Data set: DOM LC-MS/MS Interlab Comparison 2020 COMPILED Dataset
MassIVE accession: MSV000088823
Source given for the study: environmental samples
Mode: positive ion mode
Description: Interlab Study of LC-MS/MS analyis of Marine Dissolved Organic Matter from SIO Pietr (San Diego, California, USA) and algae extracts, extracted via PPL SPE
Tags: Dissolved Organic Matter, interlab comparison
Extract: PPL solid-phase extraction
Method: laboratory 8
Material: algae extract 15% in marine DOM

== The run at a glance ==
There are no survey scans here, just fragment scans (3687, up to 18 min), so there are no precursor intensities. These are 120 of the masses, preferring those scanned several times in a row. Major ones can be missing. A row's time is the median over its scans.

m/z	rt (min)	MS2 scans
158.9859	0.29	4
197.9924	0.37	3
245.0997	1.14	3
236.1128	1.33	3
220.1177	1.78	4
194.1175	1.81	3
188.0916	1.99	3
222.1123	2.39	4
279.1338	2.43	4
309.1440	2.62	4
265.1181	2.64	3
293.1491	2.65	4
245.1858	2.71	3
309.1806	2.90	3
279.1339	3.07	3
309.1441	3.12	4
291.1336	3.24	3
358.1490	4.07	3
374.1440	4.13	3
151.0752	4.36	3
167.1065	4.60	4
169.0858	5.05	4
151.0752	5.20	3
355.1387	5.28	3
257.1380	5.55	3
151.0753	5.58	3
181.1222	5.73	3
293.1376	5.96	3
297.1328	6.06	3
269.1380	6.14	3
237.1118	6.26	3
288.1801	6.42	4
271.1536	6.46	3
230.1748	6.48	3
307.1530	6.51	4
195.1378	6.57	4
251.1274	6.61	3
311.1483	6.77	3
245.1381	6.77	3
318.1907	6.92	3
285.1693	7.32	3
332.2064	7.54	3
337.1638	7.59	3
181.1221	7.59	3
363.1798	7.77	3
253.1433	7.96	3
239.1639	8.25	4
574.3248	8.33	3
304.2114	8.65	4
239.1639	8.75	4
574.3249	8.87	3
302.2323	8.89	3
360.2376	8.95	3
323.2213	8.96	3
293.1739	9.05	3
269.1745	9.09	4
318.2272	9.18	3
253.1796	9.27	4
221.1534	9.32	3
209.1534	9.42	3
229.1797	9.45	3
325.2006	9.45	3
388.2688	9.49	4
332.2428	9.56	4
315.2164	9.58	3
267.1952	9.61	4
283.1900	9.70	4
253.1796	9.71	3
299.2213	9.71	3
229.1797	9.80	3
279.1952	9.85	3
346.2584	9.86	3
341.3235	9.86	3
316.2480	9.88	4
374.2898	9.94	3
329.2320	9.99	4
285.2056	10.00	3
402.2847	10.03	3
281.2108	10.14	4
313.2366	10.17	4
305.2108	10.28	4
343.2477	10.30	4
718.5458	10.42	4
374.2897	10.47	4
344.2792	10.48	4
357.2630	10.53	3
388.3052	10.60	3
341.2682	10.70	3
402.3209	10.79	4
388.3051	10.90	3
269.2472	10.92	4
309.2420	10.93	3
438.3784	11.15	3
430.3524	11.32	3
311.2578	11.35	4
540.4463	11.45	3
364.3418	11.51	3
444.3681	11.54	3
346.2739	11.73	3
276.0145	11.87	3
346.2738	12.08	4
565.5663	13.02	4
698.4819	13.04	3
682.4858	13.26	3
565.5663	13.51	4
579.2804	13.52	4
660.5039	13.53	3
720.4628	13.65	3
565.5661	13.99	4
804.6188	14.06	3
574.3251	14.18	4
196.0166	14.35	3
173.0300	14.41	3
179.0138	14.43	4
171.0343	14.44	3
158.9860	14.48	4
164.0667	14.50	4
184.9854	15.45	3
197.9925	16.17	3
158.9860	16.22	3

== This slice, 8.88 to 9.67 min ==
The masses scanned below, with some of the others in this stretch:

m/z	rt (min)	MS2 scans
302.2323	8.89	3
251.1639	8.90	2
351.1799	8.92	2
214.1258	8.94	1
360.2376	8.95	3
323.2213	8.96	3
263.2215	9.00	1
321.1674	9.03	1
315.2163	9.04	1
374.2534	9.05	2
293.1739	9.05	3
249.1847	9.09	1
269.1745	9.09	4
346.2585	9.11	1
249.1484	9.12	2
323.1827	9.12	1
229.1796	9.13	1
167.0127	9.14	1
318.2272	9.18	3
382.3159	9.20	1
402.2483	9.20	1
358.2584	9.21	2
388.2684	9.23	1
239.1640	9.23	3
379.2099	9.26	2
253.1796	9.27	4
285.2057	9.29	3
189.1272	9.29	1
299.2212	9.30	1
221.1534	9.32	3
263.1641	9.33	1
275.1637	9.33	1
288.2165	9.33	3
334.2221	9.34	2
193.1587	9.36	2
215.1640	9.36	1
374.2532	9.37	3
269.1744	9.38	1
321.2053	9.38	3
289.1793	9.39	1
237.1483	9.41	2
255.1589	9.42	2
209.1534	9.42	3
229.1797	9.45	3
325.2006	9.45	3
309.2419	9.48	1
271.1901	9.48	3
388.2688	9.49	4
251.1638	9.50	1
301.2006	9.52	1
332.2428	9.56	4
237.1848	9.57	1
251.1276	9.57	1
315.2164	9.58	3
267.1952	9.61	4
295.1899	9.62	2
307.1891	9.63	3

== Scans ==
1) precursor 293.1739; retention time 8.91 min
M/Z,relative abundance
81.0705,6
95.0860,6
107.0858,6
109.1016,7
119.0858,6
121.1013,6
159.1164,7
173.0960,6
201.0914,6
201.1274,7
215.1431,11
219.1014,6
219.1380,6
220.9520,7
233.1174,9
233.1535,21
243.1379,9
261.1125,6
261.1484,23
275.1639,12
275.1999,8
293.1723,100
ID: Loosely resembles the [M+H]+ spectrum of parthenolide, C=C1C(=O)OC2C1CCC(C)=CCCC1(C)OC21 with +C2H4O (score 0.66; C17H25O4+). Candidate ion formulas, none certain: C17H25O4+ 0.87. Assuming C17H25O4+: fragment formulas: 275.1639 C17H23O3+, 261.1484 C16H21O3+, 243.1379 C16H19O2+, 233.1535 C15H21O2+, 233.1174 C14H17O3+, 219.1380 C14H19O2+, 219.1014 C13H15O3+, 215.1431 C15H19O+, 201.1274 C14H17O+, 173.0960 C12H13O+, 159.1164 C12H15+, 121.1013 C9H13+, 119.0858 C9H11+, 109.1016 C8H13+, 107.0858 C8H11+, 95.0860 C7H11+, 81.0705 C6H9+. Neutral losses: H2O to 275.1639, CH4O to 261.1484, C2H4O2 to 233.1535.

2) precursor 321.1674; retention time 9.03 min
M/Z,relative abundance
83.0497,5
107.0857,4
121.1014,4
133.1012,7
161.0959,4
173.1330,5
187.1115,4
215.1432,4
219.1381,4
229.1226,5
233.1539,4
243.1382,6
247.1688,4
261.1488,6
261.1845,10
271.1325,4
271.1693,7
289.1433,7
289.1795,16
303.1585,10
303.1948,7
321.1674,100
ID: The ion is C16H26NaO5+. Another ion of the same compound would help confirm this. Estimated probability 0.93.
Peaks:
- 321.1674 = C16H26NaO5+ (precursor)
- 261.1488 = C16H21O3+
- 247.1688 = C16H23O2+
- 243.1382 = C16H19O2+
- 233.1539 = C15H21O2+
- 229.1226 = C15H17O2+
- 219.1381 = C14H19O2+
- 215.1432 = C15H19O+
- 187.1115 = C13H15O+
- 173.1330 = C13H17+
- 161.0959 = C11H13O+
- 133.1012 = C10H13+
- 121.1014 = C9H13+
- 107.0857 = C8H11+
- 83.0497 = C5H7O+

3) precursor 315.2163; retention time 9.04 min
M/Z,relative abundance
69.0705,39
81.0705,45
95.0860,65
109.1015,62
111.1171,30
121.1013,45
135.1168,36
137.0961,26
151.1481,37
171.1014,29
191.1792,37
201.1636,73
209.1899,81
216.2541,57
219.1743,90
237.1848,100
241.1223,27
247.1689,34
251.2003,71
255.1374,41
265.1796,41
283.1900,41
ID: Likely formula C17H30O5 ([M+H]+, ion C17H31O5+). Estimated probability 0.83.
Peaks:
- 283.1900 = C16H27O4+ (loss of CH4O)
- 265.1796 = C16H25O3+
- 251.2003 = C16H27O2+ (loss of CH2O2 + H2O)
- 247.1689 = C16H23O2+
- 237.1848 = C15H25O2+ (loss of C2H6O3)
- 219.1743 = C15H23O+
- 209.1899 = C14H25O+
- 201.1636 = C15H21+
- 191.1792 = C14H23+
- 171.1014 = C9H15O3+
- 151.1481 = C11H19+
- 137.0961 = C9H13O+
- 135.1168 = C10H15+
- 121.1013 = C9H13+
- 111.1171 = C8H15+
- 109.1015 = C8H13+
- 95.0860 = C7H11+
- 81.0705 = C6H9+
- 69.0705 = C5H9+

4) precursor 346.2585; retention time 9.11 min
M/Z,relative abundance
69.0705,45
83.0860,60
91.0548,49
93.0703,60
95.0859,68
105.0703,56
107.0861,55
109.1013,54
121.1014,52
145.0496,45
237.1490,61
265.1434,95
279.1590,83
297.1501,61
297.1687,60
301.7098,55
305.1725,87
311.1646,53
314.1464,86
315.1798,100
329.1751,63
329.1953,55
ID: The ion is C18H36NO5+. This scan alone may not settle the call.

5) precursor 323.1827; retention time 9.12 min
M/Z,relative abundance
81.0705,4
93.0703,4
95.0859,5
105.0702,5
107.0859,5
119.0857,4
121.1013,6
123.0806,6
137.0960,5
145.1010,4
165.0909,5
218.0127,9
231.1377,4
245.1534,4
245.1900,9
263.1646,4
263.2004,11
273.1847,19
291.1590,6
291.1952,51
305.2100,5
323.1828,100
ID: The ion is C16H28NaO5+. Another ion of the same compound would help confirm this.

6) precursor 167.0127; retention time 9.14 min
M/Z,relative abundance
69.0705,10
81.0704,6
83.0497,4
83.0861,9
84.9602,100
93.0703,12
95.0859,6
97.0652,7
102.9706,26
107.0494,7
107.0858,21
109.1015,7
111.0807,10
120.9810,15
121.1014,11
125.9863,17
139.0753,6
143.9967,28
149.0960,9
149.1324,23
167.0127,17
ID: Reads as calcium adduct ion (CaC5H7N2O2+). This scan alone may not settle the call. Estimated probability 0.74.

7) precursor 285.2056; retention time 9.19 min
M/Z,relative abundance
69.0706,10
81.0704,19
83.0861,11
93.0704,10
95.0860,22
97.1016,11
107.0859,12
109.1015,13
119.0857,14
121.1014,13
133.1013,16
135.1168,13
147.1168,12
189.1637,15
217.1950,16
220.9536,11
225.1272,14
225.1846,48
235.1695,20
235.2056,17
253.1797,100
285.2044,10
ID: Likely formula C16H28O4 ([M+H]+, ion C16H29O4+). Estimated probability 0.91.
Peaks:
- 285.2044 = C16H29O4+ (precursor)
- 253.1797 = C15H25O3+ (loss of CH4O)
- 235.1695 = C15H23O2+
- 225.1846 = C14H25O2+ (loss of C2H4O2)
- 189.1637 = C14H21+
- 147.1168 = C11H15+
- 135.1168 = C10H15+
- 133.1013 = C10H13+
- 121.1014 = C9H13+
- 119.0857 = C9H11+
- 109.1015 = C8H13+
- 107.0859 = C8H11+
- 97.1016 = C7H13+
- 95.0860 = C7H11+
- 93.0704 = C7H9+
- 83.0861 = C6H11+
- 81.0704 = C6H9+
- 69.0706 = C5H9+

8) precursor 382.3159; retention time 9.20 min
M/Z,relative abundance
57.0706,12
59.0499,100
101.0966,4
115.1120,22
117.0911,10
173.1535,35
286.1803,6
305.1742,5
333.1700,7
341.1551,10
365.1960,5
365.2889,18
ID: Likely formula C19H40O6 ([M+NH4]+, ion C19H44NO6+). Estimated probability 0.94. Class: Organooxygen compounds.
Peaks:
- 173.1535 = C10H21O2+
- 117.0911 = C6H13O2+
- 115.1120 = C7H15O+
- 101.0966 = C6H13O+
- 59.0499 = C3H7O+
- 57.0706 = C4H9+
Ranked candidates for C19H40O6 [M+NH4]+:
- 5,8,11,14-tetramethyl-4,7,10,13,16-pentaoxaicosan-2-ol, CCCCOCC(C)OCC(C)OCC(C)OCC(C)OCC(C)O (0.21)
- CCCCOC(C)COC(C)COC(C)COC(C)COC(C)CO (0.10)
- CC(C)COC(C)COC(C)COC(C)COC(C)COC(C)CO (0.06)
- not listed (0.63)

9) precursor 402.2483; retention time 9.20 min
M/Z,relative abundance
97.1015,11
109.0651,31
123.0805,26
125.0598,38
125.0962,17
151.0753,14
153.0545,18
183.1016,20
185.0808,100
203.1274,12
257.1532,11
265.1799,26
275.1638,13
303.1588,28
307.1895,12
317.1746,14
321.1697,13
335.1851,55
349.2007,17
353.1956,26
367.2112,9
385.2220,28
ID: Likely formula C20H32O7 ([M+NH4]+, ion C20H36NO7+). Estimated probability 0.98.
Peaks:
- 385.2220 = C20H33O7+ (loss of NH3)
- 367.2112 = C20H31O6+ (loss of H2O + NH3)
- 353.1956 = C19H29O6+
- 349.2007 = C20H29O5+ (loss of 2 H2O + NH3)
- 335.1851 = C19H27O5+
- 321.1697 = C18H25O5+
- 317.1746 = C19H25O4+
- 303.1588 = C18H23O4+
- 275.1638 = C17H23O3+
- 265.1799 = C16H25O3+
- 257.1532 = C17H21O2+
- 203.1274 = C10H19O4+
- 185.0808 = C9H13O4+
- 183.1016 = C10H15O3+
- 153.0545 = C8H9O3+
- 151.0753 = C9H11O2+
- 125.0962 = C8H13O+
- 125.0598 = C7H9O2+
- 123.0805 = C8H11O+
- 109.0651 = C7H9O+
- 97.1015 = C7H13+

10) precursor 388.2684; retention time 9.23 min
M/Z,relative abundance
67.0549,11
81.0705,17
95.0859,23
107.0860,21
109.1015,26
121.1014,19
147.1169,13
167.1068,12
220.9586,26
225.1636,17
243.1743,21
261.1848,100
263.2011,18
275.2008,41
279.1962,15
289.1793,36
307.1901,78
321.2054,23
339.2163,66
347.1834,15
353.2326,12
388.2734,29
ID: Likely formula C20H34O6 ([M+NH4]+, ion C20H38NO6+). Estimated probability 0.94.
Peaks:
- 388.2734 = C20H38NO6+ (precursor)
- 353.2326 = C20H33O5+ (loss of H2O + NH3)
- 339.2163 = C19H31O5+
- 307.1901 = C18H27O4+
- 279.1962 = C17H27O3+
- 275.2008 = C18H27O2+
- 263.2011 = C17H27O2+
- 261.1848 = C17H25O2+
- 243.1743 = C17H23O+
- 225.1636 = C17H21+
- 167.1068 = C10H15O2+
- 147.1169 = C11H15+
- 121.1014 = C9H13+
- 109.1015 = C8H13+
- 107.0860 = C8H11+
- 95.0859 = C7H11+
- 81.0705 = C6H9+
- 67.0549 = C5H7+

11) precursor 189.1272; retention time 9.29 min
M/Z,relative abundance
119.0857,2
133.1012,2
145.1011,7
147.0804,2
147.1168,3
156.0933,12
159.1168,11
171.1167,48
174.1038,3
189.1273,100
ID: The ion is C13H17O+. Estimated probability 1.00.
Peaks:
- 189.1273 = C13H17O+ (precursor)
- 171.1167 = C13H15+ (loss of H2O)
- 159.1168 = C12H15+ (loss of CH2O)
- 156.0933 = C12H12+•
- 147.1168 = C11H15+ (loss of C2H2O)
- 147.0804 = C10H11O+ (loss of C3H6)
- 145.1011 = C11H13+ (loss of C2H4O)
- 133.1012 = C10H13+ (loss of C3H4O)
- 119.0857 = C9H11+ (loss of C4H6O)

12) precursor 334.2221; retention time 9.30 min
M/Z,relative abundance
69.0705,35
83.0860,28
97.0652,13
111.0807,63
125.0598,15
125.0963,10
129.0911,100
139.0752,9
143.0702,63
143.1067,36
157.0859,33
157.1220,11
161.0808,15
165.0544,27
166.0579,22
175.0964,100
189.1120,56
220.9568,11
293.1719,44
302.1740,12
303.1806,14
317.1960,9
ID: Likely formula C16H28O6 ([M+NH4]+, ion C16H32NO6+). Estimated probability 0.96.
Peaks:
- 317.1960 = C16H29O6+ (loss of NH3)
- 303.1806 = C15H27O6+ (loss of CH5N)
- 189.1120 = C9H17O4+
- 175.0964 = C8H15O4+
- 165.0544 = C9H9O3+
- 161.0808 = C7H13O4+
- 157.1220 = C9H17O2+
- 157.0859 = C8H13O3+
- 143.1067 = C8H15O2+
- 143.0702 = C7H11O3+
- 139.0752 = C8H11O2+
- 129.0911 = C7H13O2+
- 125.0963 = C8H13O+
- 125.0598 = C7H9O2+
- 111.0807 = C7H11O+
- 97.0652 = C6H9O+
- 83.0860 = C6H11+
- 69.0705 = C5H9+

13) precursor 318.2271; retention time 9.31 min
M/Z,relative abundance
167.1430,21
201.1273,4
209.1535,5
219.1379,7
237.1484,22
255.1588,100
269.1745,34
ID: The ion is C16H32NO5+. Estimated probability 1.00.
Peaks:
- 269.1745 = C15H25O4+
- 255.1588 = C14H23O4+
- 237.1484 = C14H21O3+
- 219.1379 = C14H19O2+
- 209.1535 = C13H21O2+
- 201.1273 = C14H17O+
- 167.1430 = C11H19O+

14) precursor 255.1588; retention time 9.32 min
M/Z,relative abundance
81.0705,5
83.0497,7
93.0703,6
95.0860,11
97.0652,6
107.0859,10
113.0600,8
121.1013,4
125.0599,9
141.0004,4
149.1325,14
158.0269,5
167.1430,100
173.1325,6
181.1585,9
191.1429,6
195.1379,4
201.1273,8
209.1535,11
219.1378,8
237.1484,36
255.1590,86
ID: The ion is C14H23O4+. Estimated probability 0.99.
Peaks:
- 255.1590 = C14H23O4+ (precursor)
- 237.1484 = C14H21O3+ (loss of H2O)
- 219.1378 = C14H19O2+ (loss of 2 H2O)
- 209.1535 = C13H21O2+ (loss of CH2O2)
- 201.1273 = C14H17O+ (loss of 3 H2O)
- 195.1379 = C12H19O2+ (loss of C2H4O2)
- 191.1429 = C13H19O+ (loss of CH2O2 + H2O)
- 181.1585 = C12H21O+ (loss of C2H2O3)
- 173.1325 = C13H17+
- 167.1430 = C11H19O+ (loss of C3H4O3)
- 149.1325 = C11H17+
- 125.0599 = C7H9O2+
- 121.1013 = C9H13+
- 113.0600 = C6H9O2+
- 107.0859 = C8H11+
- 97.0652 = C6H9O+
- 95.0860 = C7H11+
- 93.0703 = C7H9+
- 83.0497 = C5H7O+
- 81.0705 = C6H9+

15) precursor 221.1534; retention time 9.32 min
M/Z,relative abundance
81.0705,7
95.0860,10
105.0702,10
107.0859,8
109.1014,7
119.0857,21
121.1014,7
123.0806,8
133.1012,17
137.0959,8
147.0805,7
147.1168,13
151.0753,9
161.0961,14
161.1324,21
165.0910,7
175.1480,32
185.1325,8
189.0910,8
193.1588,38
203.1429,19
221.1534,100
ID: The ion is C14H21O2+. Estimated probability 1.00.
Peaks:
- 221.1534 = C14H21O2+ (precursor)
- 203.1429 = C14H19O+ (loss of H2O)
- 193.1588 = C13H21O+ (loss of CO)
- 185.1325 = C14H17+ (loss of 2 H2O)
- 175.1480 = C13H19+ (loss of CH2O2)
- 165.0910 = C10H13O2+ (loss of C4H8)
- 161.1324 = C12H17+ (loss of C2H4O2)
- 161.0961 = C11H13O+ (loss of C3H8O)
- 151.0753 = C9H11O2+ (loss of C5H10)
- 147.1168 = C11H15+ (loss of C3H6O2)
- 147.0805 = C10H11O+ (loss of C4H10O)
- 137.0959 = C9H13O+ (loss of C5H8O)
- 133.1012 = C10H13+ (loss of C4H8O2)
- 123.0806 = C8H11O+ (loss of C6H10O)
- 121.1014 = C9H13+
- 119.0857 = C9H11+
- 109.1014 = C8H13+
- 107.0859 = C8H11+
- 105.0702 = C8H9+
- 95.0860 = C7H11+
- 81.0705 = C6H9+

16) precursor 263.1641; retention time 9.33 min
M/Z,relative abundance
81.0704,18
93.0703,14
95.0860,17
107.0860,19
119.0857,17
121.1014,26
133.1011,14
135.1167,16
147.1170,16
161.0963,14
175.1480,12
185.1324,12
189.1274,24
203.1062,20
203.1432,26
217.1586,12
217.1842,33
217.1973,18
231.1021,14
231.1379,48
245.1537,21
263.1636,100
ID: The ion is C16H23O3+. Estimated probability 1.00.
Peaks:
- 263.1636 = C16H23O3+ (precursor)
- 245.1537 = C16H21O2+ (loss of H2O)
- 231.1379 = C15H19O2+ (loss of CH4O)
- 217.1586 = C15H21O+ (loss of CH2O2)
- 203.1432 = C14H19O+ (loss of C2H4O2)
- 203.1062 = C13H15O2+ (loss of C3H8O)
- 189.1274 = C13H17O+ (loss of C3H6O2)
- 185.1324 = C14H17+ (loss of C2H6O3)
- 175.1480 = C13H19+ (loss of C3H4O3)
- 161.0963 = C11H13O+
- 147.1170 = C11H15+
- 135.1167 = C10H15+
- 133.1011 = C10H13+
- 121.1014 = C9H13+
- 119.0857 = C9H11+
- 107.0860 = C8H11+
- 95.0860 = C7H11+
- 93.0703 = C7H9+
- 81.0704 = C6H9+

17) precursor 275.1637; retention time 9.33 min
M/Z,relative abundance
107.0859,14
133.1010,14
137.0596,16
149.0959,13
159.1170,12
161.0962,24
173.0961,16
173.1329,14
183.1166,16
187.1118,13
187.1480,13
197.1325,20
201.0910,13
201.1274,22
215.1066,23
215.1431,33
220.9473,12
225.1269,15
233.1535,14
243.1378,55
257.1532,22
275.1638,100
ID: The ion is C17H23O3+. Estimated probability 1.00.
Peaks:
- 275.1638 = C17H23O3+ (precursor)
- 257.1532 = C17H21O2+ (loss of H2O)
- 243.1378 = C16H19O2+ (loss of CH4O)
- 233.1535 = C15H21O2+ (loss of C2H2O)
- 225.1269 = C16H17O+
- 215.1431 = C15H19O+ (loss of C2H4O2)
- 215.1066 = C14H15O2+ (loss of C3H8O)
- 201.1274 = C14H17O+ (loss of C3H6O2)
- 201.0910 = C13H13O2+ (loss of C4H10O)
- 197.1325 = C15H17+ (loss of C2H6O3)
- 187.1480 = C14H19+ (loss of C3H4O3)
- 187.1118 = C13H15O+ (loss of C4H8O2)
- 183.1166 = C14H15+ (loss of C3H8O3)
- 173.1329 = C13H17+
- 173.0961 = C12H13O+
- 161.0962 = C11H13O+
- 159.1170 = C12H15+
- 149.0959 = C10H13O+
- 137.0596 = C8H9O2+
- 133.1010 = C10H13+
- 107.0859 = C8H11+

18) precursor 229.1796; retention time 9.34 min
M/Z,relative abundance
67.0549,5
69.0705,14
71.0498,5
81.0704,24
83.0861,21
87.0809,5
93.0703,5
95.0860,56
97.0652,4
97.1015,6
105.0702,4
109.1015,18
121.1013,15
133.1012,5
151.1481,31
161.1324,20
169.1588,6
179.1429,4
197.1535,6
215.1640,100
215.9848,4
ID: Likely formula C13H24O3 ([M+H]+, ion C13H25O3+). Estimated probability 0.99.
Peaks:
- 215.1640 = C12H23O3+ (loss of CH2)
- 197.1535 = C12H21O2+ (loss of CH4O)
- 179.1429 = C12H19O+
- 169.1588 = C11H21O+ (loss of C2H4O2)
- 161.1324 = C12H17+
- 151.1481 = C11H19+ (loss of C2H6O3)
- 133.1012 = C10H13+
- 121.1013 = C9H13+
- 109.1015 = C8H13+
- 105.0702 = C8H9+
- 97.1015 = C7H13+
- 97.0652 = C6H9O+
- 95.0860 = C7H11+
- 93.0703 = C7H9+
- 87.0809 = C5H11O+
- 83.0861 = C6H11+
- 81.0704 = C6H9+
- 71.0498 = C4H7O+
- 69.0705 = C5H9+
- 67.0549 = C5H7+

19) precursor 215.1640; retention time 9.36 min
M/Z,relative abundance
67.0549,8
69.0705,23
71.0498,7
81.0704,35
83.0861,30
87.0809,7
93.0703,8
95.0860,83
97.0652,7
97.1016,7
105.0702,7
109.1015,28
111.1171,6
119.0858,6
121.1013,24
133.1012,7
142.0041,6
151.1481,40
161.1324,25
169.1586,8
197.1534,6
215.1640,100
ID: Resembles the [M+H-H2O]+ spectrum of Dodecanedioic acid (O=C(O)CCCCCCCCCCC(=O)O, m/z 213.1485); the precursor differs by +H2. Ion formula C12H23O3+. Suggests two more hydrogens (a reduced form). The scaffold is a hypothesis.
Peaks:
- 215.1640 = C12H23O3+ (precursor)
- 169.1586 = C11H21O+ (loss of CH2O2)
- 161.1324 = C12H17+ (loss of 3 H2O)
- 151.1481 = C11H19+ (loss of CH2O2 + H2O)
- 133.1012 = C10H13+
- 121.1013 = C9H13+
- 119.0858 = C9H11+
- 111.1171 = C8H15+
- 109.1015 = C8H13+
- 105.0702 = C8H9+
- 97.1016 = C7H13+
- 97.0652 = C6H9O+
- 95.0860 = C7H11+
- 93.0703 = C7H9+
- 87.0809 = C5H11O+
- 83.0861 = C6H11+
- 81.0704 = C6H9+
- 71.0498 = C4H7O+
- 69.0705 = C5H9+
- 67.0549 = C5H7+

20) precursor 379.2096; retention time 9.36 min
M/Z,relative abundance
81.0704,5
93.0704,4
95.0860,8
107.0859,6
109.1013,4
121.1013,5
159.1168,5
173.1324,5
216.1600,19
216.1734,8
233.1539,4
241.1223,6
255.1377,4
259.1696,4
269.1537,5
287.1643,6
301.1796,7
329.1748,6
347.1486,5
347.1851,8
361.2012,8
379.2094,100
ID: Tentative composition C19H32NaO6+. Another ion of the same compound would help confirm this. Estimated probability 0.54.
Peaks:
- 379.2094 = C19H32NaO6+ (precursor)
- 301.1796 = C19H25O3+
- 287.1643 = C18H23O3+
- 269.1537 = C18H21O2+
- 259.1696 = C17H23O2+
- 255.1377 = C17H19O2+
- 241.1223 = C16H17O2+
- 233.1539 = C15H21O2+
- 173.1324 = C13H17+
- 159.1168 = C12H15+
- 121.1013 = C9H13+
- 109.1013 = C8H13+
- 107.0859 = C8H11+
- 95.0860 = C7H11+
- 93.0704 = C7H9+
- 81.0704 = C6H9+

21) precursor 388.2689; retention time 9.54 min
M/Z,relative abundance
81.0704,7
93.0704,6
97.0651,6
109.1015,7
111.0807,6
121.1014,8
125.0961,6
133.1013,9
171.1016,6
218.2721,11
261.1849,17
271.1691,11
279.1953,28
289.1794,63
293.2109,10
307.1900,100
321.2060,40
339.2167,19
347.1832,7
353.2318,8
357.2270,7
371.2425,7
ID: Likely formula C20H34O6 ([M+NH4]+, ion C20H38NO6+). Estimated probability 0.97.
Peaks:
- 371.2425 = C20H35O6+ (loss of NH3)
- 357.2270 = C19H33O6+ (loss of CH5N)
- 339.2167 = C19H31O5+
- 321.2060 = C19H29O4+
- 307.1900 = C18H27O4+
- 293.2109 = C18H29O3+
- 289.1794 = C18H25O3+
- 279.1953 = C17H27O3+
- 271.1691 = C18H23O2+
- 261.1849 = C17H25O2+
- 171.1016 = C9H15O3+
- 133.1013 = C10H13+
- 125.0961 = C8H13O+
- 121.1014 = C9H13+
- 111.0807 = C7H11O+
- 109.1015 = C8H13+
- 97.0651 = C6H9O+
- 93.0704 = C7H9+
- 81.0704 = C6H9+

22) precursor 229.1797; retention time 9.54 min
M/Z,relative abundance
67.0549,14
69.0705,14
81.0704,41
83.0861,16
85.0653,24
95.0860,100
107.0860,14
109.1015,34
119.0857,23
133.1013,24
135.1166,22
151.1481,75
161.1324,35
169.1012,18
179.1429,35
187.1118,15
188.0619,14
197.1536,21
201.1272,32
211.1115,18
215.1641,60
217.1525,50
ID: Likely formula C13H24O3 ([M+H]+, ion C13H25O3+). Estimated probability 0.93. Class: Fatty Acyls.
Peaks:
- 215.1641 = C12H23O3+ (loss of CH2)
- 197.1536 = C12H21O2+ (loss of CH4O)
- 179.1429 = C12H19O+
- 161.1324 = C12H17+
- 151.1481 = C11H19+ (loss of C2H6O3)
- 135.1166 = C10H15+
- 133.1013 = C10H13+
- 119.0857 = C9H11+
- 109.1015 = C8H13+
- 107.0860 = C8H11+
- 95.0860 = C7H11+
- 85.0653 = C5H9O+
- 83.0861 = C6H11+
- 81.0704 = C6H9+
- 69.0705 = C5H9+
- 67.0549 = C5H7+

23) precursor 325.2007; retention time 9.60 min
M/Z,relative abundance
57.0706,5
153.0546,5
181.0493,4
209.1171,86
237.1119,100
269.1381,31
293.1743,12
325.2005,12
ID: Likely formula C18H28O5 ([M+H]+, ion C18H29O5+). Estimated probability 0.84.
Peaks:
- 325.2005 = C18H29O5+ (precursor)
- 293.1743 = C17H25O4+ (loss of CH4O)
- 269.1381 = C14H21O5+ (loss of C4H8)
- 237.1119 = C13H17O4+ (loss of C5H12O)
- 209.1171 = C12H17O3+
- 181.0493 = C9H9O4+
- 153.0546 = C8H9O3+
- 57.0706 = C4H9+

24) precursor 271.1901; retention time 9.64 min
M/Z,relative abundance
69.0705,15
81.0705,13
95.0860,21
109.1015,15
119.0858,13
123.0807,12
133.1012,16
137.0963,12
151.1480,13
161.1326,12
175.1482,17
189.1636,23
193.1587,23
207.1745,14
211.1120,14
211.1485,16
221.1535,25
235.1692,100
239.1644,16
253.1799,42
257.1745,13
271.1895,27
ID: The ion is C15H27O4+. Estimated probability 1.00.
Peaks:
- 271.1895 = C15H27O4+ (precursor)
- 257.1745 = C14H25O4+ (loss of CH2)
- 253.1799 = C15H25O3+ (loss of H2O)
- 239.1644 = C14H23O3+ (loss of CH4O)
- 235.1692 = C15H23O2+ (loss of 2 H2O)
- 221.1535 = C14H21O2+
- 207.1745 = C14H23O+ (loss of CH2O2 + H2O)
- 193.1587 = C13H21O+ (loss of C2H6O3)
- 189.1636 = C14H21+
- 175.1482 = C13H19+
- 161.1326 = C12H17+
- 151.1480 = C11H19+
- 137.0963 = C9H13O+
- 133.1012 = C10H13+
- 123.0807 = C8H11O+
- 119.0858 = C9H11+
- 109.1015 = C8H13+
- 95.0860 = C7H11+
- 81.0705 = C6H9+
- 69.0705 = C5H9+

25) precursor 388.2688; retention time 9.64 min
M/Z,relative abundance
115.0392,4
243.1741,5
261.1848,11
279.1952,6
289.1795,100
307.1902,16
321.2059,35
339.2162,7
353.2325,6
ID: Likely formula C20H34O6 ([M+NH4]+, ion C20H38NO6+). Estimated probability 0.97.
Peaks:
- 353.2325 = C20H33O5+ (loss of H2O + NH3)
- 321.2059 = C19H29O4+
- 307.1902 = C18H27O4+
- 289.1795 = C18H25O3+
- 279.1952 = C17H27O3+
- 261.1848 = C17H25O2+
- 243.1741 = C17H23O+
- 115.0392 = C5H7O3+

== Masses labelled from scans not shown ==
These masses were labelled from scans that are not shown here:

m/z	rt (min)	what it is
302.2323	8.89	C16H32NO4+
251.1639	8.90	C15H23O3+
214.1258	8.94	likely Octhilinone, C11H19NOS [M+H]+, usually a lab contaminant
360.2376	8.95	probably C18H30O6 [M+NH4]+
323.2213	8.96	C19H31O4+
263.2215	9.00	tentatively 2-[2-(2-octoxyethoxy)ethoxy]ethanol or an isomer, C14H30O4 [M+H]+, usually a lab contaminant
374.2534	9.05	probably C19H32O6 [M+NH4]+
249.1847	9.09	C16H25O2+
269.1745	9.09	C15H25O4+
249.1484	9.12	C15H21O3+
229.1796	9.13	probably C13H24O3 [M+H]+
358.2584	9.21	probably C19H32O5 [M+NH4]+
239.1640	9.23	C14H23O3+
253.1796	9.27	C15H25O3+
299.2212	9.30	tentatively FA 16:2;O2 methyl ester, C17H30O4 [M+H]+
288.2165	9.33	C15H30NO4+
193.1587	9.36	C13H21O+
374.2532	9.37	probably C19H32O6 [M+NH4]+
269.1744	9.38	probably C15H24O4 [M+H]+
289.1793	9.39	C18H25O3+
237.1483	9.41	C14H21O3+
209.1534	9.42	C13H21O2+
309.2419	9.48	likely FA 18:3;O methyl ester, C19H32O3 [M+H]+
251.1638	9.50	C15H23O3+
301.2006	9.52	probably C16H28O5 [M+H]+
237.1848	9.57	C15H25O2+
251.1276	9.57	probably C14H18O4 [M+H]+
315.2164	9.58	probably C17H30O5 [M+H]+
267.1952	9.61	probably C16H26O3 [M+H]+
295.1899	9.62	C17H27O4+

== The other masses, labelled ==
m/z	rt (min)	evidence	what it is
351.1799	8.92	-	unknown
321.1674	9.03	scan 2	probably C16H26NaO5+
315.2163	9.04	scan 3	probably C17H30O5 [M+H]+
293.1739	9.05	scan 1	unknown
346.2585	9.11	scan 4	probably C18H36NO5+
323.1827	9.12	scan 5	probably C16H28NaO5+
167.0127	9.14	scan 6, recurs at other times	probably a calcium adduct ion (perhaps background, or a peak's tail)
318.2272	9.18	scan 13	C16H32NO5+
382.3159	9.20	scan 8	probably C19H40O6 [M+NH4]+
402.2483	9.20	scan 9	probably C20H32O7 [M+NH4]+
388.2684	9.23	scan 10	probably C20H34O6 [M+NH4]+
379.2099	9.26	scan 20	tentatively C19H32NaO6+
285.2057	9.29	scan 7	probably C16H28O4 [M+H]+
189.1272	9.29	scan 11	C13H17O+
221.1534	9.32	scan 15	C14H21O2+
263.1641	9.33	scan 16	C16H23O3+
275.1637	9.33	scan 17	C17H23O3+
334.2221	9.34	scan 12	probably C16H28O6 [M+NH4]+
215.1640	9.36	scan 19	C12H23O3+
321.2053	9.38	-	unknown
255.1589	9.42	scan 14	C14H23O4+
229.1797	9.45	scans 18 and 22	probably C13H24O3 [M+H]+
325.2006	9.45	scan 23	probably C18H28O5 [M+H]+
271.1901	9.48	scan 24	C15H27O4+
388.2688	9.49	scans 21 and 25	probably C20H34O6 [M+NH4]+
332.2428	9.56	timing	probably [M+NH4]+ of the molecule that gives 315.2164 (C17H30O5)
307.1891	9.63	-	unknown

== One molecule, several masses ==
- At 9.58 min, 2 masses probably come from one molecule, C17H30O5: 315.2164 [M+H]+ and 332.2428 [M+NH4]+.